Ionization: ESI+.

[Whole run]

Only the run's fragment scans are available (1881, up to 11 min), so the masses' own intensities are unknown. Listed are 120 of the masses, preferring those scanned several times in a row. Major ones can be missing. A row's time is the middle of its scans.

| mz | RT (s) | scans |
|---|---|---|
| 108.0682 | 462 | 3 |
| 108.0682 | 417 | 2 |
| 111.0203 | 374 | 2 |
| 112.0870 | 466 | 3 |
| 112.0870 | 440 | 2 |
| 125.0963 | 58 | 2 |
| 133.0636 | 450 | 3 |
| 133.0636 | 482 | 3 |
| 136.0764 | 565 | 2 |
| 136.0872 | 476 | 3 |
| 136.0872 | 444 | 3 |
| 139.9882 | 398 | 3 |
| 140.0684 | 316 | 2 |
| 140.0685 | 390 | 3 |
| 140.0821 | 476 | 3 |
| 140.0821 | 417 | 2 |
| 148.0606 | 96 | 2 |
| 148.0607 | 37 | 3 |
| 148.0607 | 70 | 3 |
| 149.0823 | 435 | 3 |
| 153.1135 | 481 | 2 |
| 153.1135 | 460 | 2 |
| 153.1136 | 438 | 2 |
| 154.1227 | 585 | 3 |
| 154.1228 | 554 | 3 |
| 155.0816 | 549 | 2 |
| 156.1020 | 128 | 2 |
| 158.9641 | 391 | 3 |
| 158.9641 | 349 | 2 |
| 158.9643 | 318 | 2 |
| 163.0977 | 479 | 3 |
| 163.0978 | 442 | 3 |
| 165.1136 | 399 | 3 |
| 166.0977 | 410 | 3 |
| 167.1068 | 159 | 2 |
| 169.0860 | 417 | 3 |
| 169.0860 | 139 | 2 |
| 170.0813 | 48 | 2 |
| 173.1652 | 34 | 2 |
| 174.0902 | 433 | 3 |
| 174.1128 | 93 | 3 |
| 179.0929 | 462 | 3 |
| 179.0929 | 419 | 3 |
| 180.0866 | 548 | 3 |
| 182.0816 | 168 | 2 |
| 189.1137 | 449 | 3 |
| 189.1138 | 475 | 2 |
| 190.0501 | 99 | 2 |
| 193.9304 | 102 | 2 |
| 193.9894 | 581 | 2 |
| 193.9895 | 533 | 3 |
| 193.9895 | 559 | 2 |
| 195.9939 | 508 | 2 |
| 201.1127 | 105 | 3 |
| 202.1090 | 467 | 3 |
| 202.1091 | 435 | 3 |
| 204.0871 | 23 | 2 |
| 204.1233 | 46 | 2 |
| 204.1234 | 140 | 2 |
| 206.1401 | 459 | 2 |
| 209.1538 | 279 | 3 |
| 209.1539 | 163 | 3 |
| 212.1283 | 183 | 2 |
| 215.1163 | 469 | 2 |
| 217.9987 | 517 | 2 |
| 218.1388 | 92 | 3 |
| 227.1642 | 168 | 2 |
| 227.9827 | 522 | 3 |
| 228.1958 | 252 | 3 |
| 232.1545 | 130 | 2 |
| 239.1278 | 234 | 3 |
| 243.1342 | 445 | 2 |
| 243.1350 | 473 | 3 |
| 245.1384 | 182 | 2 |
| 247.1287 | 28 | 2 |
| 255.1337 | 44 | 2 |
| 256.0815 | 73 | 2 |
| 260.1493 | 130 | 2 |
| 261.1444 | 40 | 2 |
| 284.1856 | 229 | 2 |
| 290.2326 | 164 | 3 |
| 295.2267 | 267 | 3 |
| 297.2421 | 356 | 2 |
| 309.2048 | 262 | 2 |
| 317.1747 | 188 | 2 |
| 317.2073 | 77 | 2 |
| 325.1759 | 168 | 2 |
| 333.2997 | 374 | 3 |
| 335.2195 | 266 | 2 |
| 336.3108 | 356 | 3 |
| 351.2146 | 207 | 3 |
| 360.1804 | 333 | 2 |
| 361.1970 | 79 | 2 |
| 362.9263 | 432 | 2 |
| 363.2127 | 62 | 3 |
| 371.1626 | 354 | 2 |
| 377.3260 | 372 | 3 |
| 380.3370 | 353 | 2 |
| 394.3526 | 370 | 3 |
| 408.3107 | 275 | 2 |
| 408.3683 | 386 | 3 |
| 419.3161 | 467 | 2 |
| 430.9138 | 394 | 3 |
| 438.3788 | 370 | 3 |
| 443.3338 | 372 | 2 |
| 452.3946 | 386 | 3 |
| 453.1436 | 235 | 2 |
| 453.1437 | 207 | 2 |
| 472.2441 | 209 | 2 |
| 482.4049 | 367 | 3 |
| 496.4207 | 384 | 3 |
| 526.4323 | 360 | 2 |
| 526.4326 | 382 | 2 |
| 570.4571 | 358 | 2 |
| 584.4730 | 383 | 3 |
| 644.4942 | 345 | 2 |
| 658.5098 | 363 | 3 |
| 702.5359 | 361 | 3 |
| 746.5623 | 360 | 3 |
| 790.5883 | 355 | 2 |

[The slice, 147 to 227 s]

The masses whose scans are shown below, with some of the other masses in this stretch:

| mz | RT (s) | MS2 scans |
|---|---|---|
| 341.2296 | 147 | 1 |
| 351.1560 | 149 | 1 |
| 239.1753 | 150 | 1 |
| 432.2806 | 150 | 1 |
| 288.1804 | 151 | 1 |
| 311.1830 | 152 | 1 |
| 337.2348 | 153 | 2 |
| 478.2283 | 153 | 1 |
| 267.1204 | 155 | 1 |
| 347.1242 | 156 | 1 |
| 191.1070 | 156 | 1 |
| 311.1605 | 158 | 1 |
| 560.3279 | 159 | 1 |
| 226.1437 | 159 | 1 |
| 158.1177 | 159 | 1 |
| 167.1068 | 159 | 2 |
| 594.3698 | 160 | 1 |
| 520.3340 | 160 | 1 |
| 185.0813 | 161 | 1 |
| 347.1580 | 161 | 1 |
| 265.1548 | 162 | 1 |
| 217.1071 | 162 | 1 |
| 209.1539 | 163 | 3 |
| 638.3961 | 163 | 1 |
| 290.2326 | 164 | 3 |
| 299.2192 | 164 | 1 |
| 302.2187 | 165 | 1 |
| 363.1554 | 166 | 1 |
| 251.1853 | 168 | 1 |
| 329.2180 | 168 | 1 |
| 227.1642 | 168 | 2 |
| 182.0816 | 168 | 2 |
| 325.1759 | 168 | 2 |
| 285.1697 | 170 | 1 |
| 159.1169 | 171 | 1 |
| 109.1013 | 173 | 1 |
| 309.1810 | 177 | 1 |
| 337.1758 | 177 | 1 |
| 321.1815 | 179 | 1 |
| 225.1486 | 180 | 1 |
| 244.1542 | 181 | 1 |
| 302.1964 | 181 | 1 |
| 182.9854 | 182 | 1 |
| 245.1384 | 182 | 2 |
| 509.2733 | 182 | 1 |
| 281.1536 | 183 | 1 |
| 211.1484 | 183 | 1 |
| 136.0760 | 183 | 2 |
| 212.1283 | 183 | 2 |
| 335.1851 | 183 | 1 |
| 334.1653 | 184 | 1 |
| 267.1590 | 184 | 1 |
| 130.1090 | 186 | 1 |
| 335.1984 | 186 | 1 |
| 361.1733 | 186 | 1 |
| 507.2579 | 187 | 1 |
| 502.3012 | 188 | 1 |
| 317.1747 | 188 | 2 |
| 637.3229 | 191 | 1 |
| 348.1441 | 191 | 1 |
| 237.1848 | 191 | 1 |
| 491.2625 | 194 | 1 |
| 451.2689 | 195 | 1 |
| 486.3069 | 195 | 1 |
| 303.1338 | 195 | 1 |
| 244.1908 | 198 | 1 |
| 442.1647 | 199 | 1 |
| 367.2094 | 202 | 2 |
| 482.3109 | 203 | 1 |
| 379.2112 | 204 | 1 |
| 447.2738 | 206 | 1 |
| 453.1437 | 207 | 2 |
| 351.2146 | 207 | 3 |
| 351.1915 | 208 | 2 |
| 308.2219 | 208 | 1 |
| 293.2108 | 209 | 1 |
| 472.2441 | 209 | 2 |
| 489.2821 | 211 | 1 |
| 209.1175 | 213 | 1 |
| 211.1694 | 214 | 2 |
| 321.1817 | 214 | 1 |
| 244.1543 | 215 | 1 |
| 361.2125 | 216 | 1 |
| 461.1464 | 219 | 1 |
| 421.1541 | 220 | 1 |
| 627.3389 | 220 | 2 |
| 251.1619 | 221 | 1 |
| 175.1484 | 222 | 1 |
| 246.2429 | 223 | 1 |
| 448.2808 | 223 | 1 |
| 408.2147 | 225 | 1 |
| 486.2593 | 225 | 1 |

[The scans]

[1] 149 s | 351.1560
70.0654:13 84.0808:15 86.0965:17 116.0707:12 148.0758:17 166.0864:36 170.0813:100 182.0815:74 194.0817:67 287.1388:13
Mass differences fit C8H13NO5 to 148.0758. Candidate ion formulas, none certain: C17H23N2O6+, score 0.58. Top candidate: [M+H]+ of C17H22N2O6. Under C17H23N2O6+: fragment formulas: 287.1388 C16H19N2O3+, 194.0817 C10H12NO3+, 182.0815 C9H12NO3+, 170.0813 C8H12NO3+, 166.0864 C9H12NO2+, 148.0758 C9H10NO+, 116.0707 C5H10NO2+, 86.0965 C5H12N+, 84.0808 C5H10N+, 70.0654 C4H8N+.

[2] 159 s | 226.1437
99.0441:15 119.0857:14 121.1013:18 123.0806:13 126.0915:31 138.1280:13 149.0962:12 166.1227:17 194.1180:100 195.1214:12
The ion is C12H20NO3+.
Fragment ions:
99.0441 C5H7O2+
119.0857 C9H11+
121.1013 C9H13+
123.0806 C8H11O+
126.0915 C7H12NO+
138.1280 C9H16N+
149.0962 C10H13O+
166.1227 C10H16NO+
194.1180 C11H16NO2+

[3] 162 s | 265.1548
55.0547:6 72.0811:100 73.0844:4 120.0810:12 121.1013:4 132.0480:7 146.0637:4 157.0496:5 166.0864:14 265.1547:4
[M+H]+ of C14H20N2O3; a weak lead is Valylphenylalanine, CC(C)C(N)C(=O)NC(Cc1ccccc1)C(=O)O or something close to it. Class: Carboxylic acids and derivatives.
Fragment ions:
55.0547 C4H7+
72.0811 C4H10N+
120.0810 C8H10N+
121.1013 C9H13+
166.0864 C9H12NO2+
265.1547 C14H21N2O3+ (precursor)
Structure candidates for C14H20N2O3 [M+H]+, most likely first:
Valylphenylalanine, CC(C)C(N)C(=O)NC(Cc1ccccc1)C(=O)O (0.47)
something else (0.53)

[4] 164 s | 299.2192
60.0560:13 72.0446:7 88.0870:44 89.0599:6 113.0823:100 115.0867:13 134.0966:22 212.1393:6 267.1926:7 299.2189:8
By mass alone: 134.0966 C9H12N+, 113.0823 C4H9N4+, 89.0599 C4H9O2+, 88.0870 C3H10N3+, 72.0446 C3H6NO+. Candidate ion formulas, none certain: C13H27N6O2+, score 0.12.

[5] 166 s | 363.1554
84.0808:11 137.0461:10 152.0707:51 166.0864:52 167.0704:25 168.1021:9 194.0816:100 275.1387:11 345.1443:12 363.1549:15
C18H23N2O6+; most likely C18H22N2O6 as [M+H]+. No structure assigned.
Fragment ions:
84.0808 C5H10N+
152.0707 C8H10NO2+
166.0864 C9H12NO2+
167.0704 C9H11O3+
168.1021 C9H14NO2+
194.0816 C10H12NO3+
275.1387 C15H19N2O3+
345.1443 C18H21N2O5+
363.1549 C18H23N2O6+ (precursor)

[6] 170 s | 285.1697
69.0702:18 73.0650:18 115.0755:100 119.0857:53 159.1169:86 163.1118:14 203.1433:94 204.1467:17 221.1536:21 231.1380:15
The ion is C15H25O5+.
Fragment ions:
69.0702 C5H9+
73.0650 C4H9O+
115.0755 C6H11O2+
119.0857 C9H11+
159.1169 C12H15+
163.1118 C11H15O+
203.1433 C14H19O+
221.1536 C14H21O2+
231.1380 C15H19O2+

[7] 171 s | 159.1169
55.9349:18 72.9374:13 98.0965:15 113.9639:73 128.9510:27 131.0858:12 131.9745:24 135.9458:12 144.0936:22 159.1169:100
The ion is C12H15+. May be an in-source fragment. Some main peaks are unassigned, so the spectrum may be mixed.

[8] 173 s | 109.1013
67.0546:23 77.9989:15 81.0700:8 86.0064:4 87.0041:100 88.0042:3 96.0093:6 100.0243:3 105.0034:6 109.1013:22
The ion is C8H13+. This scan alone may not settle the call. Some main peaks are unassigned, so the spectrum may be mixed.

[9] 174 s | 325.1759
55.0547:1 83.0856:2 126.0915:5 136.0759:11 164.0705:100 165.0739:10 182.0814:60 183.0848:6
Tentative composition C16H25N2O5+. This ion alone may not settle the call.
Fragment ions:
126.0915 C7H12NO+
136.0759 C8H10NO+
164.0705 C9H10NO2+
182.0814 C9H12NO3+

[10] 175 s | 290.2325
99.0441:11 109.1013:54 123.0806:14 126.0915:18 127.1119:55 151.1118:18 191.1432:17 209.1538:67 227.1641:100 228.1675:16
C15H32NO4+; most likely C15H28O4 as [M+NH4]+. No structure assigned.
Fragment ions:
99.0441 C5H7O2+
109.1013 C8H13+
123.0806 C8H11O+
127.1119 C8H15O+
151.1118 C10H15O+
191.1432 C13H19O+
209.1538 C13H21O2+
227.1641 C13H23O3+

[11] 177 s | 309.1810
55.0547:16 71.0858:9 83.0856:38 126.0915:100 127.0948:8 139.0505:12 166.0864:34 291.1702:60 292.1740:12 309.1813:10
The ion is C16H25N2O4+. This scan alone may not settle the call.
Fragment ions:
55.0547 C4H7+
71.0858 C5H11+
83.0856 C6H11+
126.0915 C7H12NO+
139.0505 C6H7N2O2+
166.0864 C9H12NO2+
291.1702 C16H23N2O3+
309.1813 C16H25N2O4+ (precursor)

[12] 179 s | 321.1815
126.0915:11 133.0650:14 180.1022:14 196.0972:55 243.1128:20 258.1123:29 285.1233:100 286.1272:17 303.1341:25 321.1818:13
Tentative composition C17H25N2O4+. This scan alone may not settle the call.
Fragment ions:
126.0915 C7H12NO+
133.0650 C9H9O+
180.1022 C10H14NO2+
196.0972 C10H14NO3+
243.1128 C14H15N2O2+
258.1123 C15H16NO3+
321.1818 C17H25N2O4+ (precursor)

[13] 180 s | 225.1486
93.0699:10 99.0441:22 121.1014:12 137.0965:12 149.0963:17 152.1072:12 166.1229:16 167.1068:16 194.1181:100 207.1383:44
C13H21O3+; most likely C13H20O3 as [M+H]+. No structure assigned. Some main peaks are unassigned, so the spectrum may be mixed.

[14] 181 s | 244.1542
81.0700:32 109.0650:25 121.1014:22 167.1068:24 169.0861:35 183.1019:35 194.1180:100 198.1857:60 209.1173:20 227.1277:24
The ion is C12H22NO4+. This scan alone may not settle the call.
Fragment ions:
81.0700 C6H9+
109.0650 C7H9O+
121.1014 C9H13+
167.1068 C10H15O2+
169.0861 C9H13O3+
183.1019 C10H15O3+
194.1180 C11H16NO2+
209.1173 C12H17O3+
227.1277 C12H19O4+

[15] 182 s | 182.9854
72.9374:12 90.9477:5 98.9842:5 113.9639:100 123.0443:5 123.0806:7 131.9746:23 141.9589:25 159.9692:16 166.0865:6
Reads as inorganic or metal-containing ion.

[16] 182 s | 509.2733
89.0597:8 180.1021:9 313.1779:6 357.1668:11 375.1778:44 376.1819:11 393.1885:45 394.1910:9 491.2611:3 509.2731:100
Tentative composition C25H42NaO9+.
Fragment ions:
89.0597 C4H9O2+
313.1779 C18H26NaO3+
375.1778 C19H28NaO6+
393.1885 C19H30NaO7+
491.2611 C25H40NaO8+
509.2731 C25H42NaO9+ (precursor)
Structure candidates for C25H42O9 [M+Na]+, most likely first:
CCC(C)(C)C(=O)OC1CC(C)(O)C(O)C2=CC(O)C(C)C(CCC(O)CC(O)CC(=O)O)C21 (0.22)
something else (0.78)

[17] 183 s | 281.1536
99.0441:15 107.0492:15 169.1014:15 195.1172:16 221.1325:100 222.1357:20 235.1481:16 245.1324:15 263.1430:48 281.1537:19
The ion is C19H21O2+.
Fragment ions:
99.0441 C5H7O2+
107.0492 C7H7O+
169.1014 C13H13+
195.1172 C15H15+
221.1325 C17H17+
235.1481 C18H19+
245.1324 C19H17+
263.1430 C19H19O+
281.1537 C19H21O2+ (precursor)

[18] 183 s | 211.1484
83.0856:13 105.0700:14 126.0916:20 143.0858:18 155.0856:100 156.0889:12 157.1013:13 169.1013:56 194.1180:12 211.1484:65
Tentative composition C16H19+.
Fragment ions:
83.0856 C6H11+
105.0700 C8H9+
143.0858 C11H11+
155.0856 C12H11+
157.1013 C12H13+
169.1013 C13H13+
211.1484 C16H19+ (precursor)

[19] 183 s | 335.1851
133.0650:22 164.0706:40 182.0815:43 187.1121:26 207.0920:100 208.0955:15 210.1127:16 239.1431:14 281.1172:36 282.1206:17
Tentative composition C19H27O5+. Some main peaks are unassigned, so the spectrum may be mixed.

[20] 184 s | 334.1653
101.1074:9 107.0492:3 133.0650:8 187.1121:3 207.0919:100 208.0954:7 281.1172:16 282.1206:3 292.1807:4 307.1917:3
The ion is C18H24NO5+. This scan alone may not settle the call. Some main peaks are unassigned, so the spectrum may be mixed.

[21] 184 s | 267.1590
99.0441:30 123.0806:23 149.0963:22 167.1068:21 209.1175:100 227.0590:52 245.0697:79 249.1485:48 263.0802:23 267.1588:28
C15H23O4+; most likely C15H22O4 as [M+H]+. No structure assigned.
Fragment ions:
99.0441 C5H7O2+
123.0806 C8H11O+
149.0963 C10H13O+
167.1068 C10H15O2+
209.1175 C12H17O3+
249.1485 C15H21O3+
267.1588 C15H23O4+ (precursor)

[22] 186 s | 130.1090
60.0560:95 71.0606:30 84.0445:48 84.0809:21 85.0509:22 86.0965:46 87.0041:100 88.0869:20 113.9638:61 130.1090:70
C4H12N5+; most likely C4H11N5 as [M+H]+. No structure assigned.

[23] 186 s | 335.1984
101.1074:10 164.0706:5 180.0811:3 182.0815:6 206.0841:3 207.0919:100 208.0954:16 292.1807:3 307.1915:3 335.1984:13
C19H23N6+; most likely C19H22N6 as [M+H]+. No structure assigned. Class: Benzene and substituted derivatives.
Fragment ions:
101.1074 C5H13N2+
207.0919 C14H11N2+
335.1984 C19H23N6+ (precursor)
Structure candidates for C19H22N6 [M+H]+, most likely first:
CCCCC(N)=NCc1ccc(-c2ccccc2-c2nn[nH]n2)cc1 (0.29)
CN1CCN(Cc2ccc(-c3ccccc3-c3nn[nH]n3)cc2)CC1 (0.17)
something else (0.54)

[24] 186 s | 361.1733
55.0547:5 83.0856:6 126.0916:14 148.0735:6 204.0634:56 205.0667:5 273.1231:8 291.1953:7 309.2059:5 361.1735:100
By mass alone: 126.0916 C7H12NO+, 83.0856 C6H11+, 55.0547 C4H7+.

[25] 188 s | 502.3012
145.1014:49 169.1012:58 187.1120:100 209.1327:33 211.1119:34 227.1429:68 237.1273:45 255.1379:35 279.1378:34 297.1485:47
C25H44NO9+; most likely C25H40O9 as [M+NH4]+. No structure assigned.
Fragment ions:
145.1014 C11H13+
169.1012 C13H13+
187.1120 C13H15O+
209.1327 C16H17+
211.1119 C15H15O+
227.1429 C16H19O+
237.1273 C17H17O+
255.1379 C17H19O2+

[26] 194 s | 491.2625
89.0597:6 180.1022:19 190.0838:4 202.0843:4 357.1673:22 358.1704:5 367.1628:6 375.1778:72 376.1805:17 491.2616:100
C25H40NaO8+; most likely C25H40O8 as [M+Na]+. No structure assigned.
Fragment ions:
89.0597 C4H9O2+
357.1673 C19H26NaO5+
375.1778 C19H28NaO6+
491.2616 C25H40NaO8+ (precursor)

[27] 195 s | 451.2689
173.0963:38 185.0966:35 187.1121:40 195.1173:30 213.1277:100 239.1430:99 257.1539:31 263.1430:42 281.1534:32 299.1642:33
C25H39O7+; most likely C25H38O7 as [M+H]+. No structure assigned.
Fragment ions:
173.0963 C12H13O+
185.0966 C13H13O+
187.1121 C13H15O+
195.1173 C15H15+
213.1277 C15H17O+
239.1430 C17H19O+
257.1539 C17H21O2+

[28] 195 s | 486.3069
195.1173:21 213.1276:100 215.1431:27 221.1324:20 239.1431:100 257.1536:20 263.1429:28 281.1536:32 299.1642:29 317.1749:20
Appears at about the same time as scan 26, and the two masses fit one molecule, C25H40O8, as [M+Na]+ there and [M+NH4]+ here. The ion is then C25H44NO8+.
Fragment ions:
195.1173 C15H15+
213.1276 C15H17O+
215.1431 C15H19O+
221.1324 C17H17+
239.1431 C17H19O+
257.1536 C17H21O2+
263.1429 C19H19O+

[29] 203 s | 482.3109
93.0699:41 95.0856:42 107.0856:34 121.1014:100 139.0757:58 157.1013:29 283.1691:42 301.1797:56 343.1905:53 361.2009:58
C26H44NO7+; most likely C26H40O7 as [M+NH4]+. No structure assigned.
Fragment ions:
93.0699 C7H9+
95.0856 C7H11+
107.0856 C8H11+
121.1014 C9H13+
139.0757 C8H11O2+
157.1013 C12H13+

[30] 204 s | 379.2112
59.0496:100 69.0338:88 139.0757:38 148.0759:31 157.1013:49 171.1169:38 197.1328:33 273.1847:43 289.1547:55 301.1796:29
Tentative composition C21H31O6+.
Fragment ions:
59.0496 C3H7O+
69.0338 C4H5O+
139.0757 C8H11O2+
157.1013 C12H13+
171.1169 C13H15+
197.1328 C15H17+
273.1847 C18H25O2+
301.1796 C19H25O3+

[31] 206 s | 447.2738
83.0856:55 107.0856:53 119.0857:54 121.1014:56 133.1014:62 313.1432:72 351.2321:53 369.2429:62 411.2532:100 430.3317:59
The ion is C26H39O6+.
Fragment ions:
83.0856 C6H11+
107.0856 C8H11+
119.0857 C9H11+
121.1014 C9H13+
133.1014 C10H13+
351.2321 C24H31O2+
369.2429 C24H33O3+
411.2532 C26H35O4+

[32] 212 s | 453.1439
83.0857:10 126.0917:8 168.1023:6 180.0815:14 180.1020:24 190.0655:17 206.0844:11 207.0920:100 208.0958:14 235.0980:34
C22H22ClN6O3+; most likely C22H21ClN6O3 as [M+H]+. No structure assigned.
Fragment ions:
83.0857 C6H11+
126.0917 C7H12NO+
168.1023 C9H14NO2+
180.0815 C13H10N+
190.0655 C14H8N+
206.0844 C14H10N2+•
207.0920 C14H11N2+
235.0980 C14H11N4+

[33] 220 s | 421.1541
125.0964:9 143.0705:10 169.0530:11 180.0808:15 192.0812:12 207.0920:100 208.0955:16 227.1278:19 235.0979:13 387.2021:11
Tentative: Losartan Carboxaldehyde (C22H21ClN6O, [M+H]+), CCCCc1nc(Cl)c(C=O)n1Cc1ccc(-c2ccccc2-c2nn[nH]n2)cc1, or a close isomer.
Fragment ions:
169.0530 C8H10ClN2+
180.0808 C13H10N+
192.0812 C14H10N+
207.0920 C14H11N2+
235.0979 C14H11N4+

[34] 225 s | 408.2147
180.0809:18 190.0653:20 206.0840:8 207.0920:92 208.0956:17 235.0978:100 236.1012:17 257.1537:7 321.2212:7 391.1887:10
C21H26N7O2+; most likely C21H22N6O2 as [M+NH4]+. No structure assigned.
Fragment ions:
180.0809 C13H10N+
190.0653 C14H8N+
207.0920 C14H11N2+
235.0978 C14H11N4+
391.1887 C21H23N6O2+

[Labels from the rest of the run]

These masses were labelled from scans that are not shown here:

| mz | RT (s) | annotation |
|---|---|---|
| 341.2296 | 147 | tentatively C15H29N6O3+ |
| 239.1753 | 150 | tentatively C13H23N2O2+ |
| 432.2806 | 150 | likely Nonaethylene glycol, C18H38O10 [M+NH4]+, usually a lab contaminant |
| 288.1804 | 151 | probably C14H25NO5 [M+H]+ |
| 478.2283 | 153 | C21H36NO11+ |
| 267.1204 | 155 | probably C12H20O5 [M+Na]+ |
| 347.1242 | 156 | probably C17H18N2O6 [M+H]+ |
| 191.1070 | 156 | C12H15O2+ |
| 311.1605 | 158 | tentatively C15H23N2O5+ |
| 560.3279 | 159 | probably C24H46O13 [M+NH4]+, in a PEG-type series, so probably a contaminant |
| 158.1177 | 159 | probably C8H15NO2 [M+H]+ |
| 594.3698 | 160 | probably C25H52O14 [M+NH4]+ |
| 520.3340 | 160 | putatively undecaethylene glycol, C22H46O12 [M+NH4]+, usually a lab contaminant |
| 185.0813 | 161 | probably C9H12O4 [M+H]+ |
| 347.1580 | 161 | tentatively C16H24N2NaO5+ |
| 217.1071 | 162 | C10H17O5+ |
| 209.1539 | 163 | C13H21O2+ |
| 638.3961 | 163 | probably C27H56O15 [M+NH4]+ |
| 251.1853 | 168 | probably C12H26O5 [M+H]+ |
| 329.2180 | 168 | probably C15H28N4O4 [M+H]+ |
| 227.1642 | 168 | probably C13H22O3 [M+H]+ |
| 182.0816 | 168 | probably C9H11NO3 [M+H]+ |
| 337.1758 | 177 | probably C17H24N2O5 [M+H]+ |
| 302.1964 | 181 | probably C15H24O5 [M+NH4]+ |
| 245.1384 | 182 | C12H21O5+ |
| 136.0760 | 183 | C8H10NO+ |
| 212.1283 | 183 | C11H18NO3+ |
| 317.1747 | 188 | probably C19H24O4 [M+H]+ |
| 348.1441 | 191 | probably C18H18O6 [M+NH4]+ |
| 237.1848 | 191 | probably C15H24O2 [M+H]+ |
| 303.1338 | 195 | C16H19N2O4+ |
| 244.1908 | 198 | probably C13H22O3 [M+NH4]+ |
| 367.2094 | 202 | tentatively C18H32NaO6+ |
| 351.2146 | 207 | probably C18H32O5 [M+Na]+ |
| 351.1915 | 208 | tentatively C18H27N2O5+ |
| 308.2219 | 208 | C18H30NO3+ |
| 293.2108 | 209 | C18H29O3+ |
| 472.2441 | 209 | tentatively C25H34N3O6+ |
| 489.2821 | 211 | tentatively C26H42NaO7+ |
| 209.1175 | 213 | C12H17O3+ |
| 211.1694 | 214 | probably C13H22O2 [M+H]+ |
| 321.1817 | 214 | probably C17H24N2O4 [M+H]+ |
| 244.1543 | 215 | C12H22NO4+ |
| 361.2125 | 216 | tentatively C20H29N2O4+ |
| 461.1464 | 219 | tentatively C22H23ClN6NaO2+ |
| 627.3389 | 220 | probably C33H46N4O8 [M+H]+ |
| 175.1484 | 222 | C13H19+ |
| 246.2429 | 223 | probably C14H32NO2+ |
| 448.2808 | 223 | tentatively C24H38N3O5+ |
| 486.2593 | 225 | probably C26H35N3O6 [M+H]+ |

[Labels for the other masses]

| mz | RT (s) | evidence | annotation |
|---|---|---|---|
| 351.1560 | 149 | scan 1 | unknown |
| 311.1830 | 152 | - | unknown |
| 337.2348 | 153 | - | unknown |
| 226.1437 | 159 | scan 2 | C12H20NO3+ |
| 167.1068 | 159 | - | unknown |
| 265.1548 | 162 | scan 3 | tentatively Valylphenylalanine or an isomer, C14H20N2O3 [M+H]+ |
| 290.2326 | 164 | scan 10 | probably C15H28O4 [M+NH4]+ |
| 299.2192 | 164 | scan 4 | unknown |
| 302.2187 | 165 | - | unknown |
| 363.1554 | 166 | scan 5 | probably C18H22N2O6 [M+H]+ |
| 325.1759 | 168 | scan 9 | tentatively C16H25N2O5+ |
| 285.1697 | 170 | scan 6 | C15H25O5+ |
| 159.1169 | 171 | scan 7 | probably C12H15+ (the spectrum may be mixed) |
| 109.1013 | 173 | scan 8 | probably C8H13+ (the spectrum may be mixed) |
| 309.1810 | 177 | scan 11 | probably C16H25N2O4+ |
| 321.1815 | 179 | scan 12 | tentatively C17H25N2O4+ |
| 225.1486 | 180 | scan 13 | probably C13H20O3 [M+H]+ (the spectrum may be mixed) |
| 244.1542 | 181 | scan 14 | probably C12H22NO4+ |
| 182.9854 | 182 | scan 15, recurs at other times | probably an inorganic or metal-containing ion (perhaps background, or a peak's tail) |
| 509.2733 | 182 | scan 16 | tentatively C25H42NaO9+ |
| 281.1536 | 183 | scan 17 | C19H21O2+ |
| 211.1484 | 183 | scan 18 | tentatively C16H19+ |
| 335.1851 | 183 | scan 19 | tentatively C19H27O5+ (the spectrum may be mixed) |
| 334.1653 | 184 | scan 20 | probably C18H24NO5+ (the spectrum may be mixed) |
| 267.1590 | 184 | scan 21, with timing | probably [M+H-H2O]+ of the molecule that gives 302.1964 (C15H24O5) |
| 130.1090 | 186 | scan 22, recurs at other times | probably C4H11N5 [M+H]+ (perhaps background, or a peak's tail) |
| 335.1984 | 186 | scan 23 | probably C19H22N6 [M+H]+ |
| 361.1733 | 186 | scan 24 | unknown |
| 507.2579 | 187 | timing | probably [M+Na]+ of the molecule that gives 502.3012 (C25H40O9) |
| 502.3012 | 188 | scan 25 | probably C25H40O9 [M+NH4]+ |
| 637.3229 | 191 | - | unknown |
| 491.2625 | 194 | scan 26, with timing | probably [M+Na]+ of the molecule that gives 486.3069 (C25H40O8) |
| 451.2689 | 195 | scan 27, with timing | probably [M+H-H2O]+ of the molecule that gives 486.3069 (C25H40O8) |
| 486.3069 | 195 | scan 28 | probably C25H40O8 [M+NH4]+ |
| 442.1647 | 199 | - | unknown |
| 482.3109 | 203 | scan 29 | probably C26H40O7 [M+NH4]+ |
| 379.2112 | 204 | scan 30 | tentatively C21H31O6+ |
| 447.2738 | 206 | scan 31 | C26H39O6+ |
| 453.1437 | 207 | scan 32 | probably C22H21ClN6O3 [M+H]+ |
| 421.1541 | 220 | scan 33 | tentatively Losartan Carboxaldehyde or an isomer, C22H21ClN6O [M+H]+ |
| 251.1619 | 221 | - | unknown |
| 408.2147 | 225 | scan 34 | probably C21H22N6O2 [M+NH4]+ |

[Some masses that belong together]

- At 181 s, 2 masses probably come from one molecule, C15H24O5: 302.1964 [M+NH4]+ and 267.1590 [M+H-H2O]+.
- At 188 s, 2 masses probably come from one molecule, C25H40O9: 502.3012 [M+NH4]+ and 507.2579 [M+Na]+.
- At 195 s, 3 masses probably come from one molecule, C25H40O8: 486.3069 [M+NH4]+, 491.2625 [M+Na]+ and 451.2689 [M+H-H2O]+.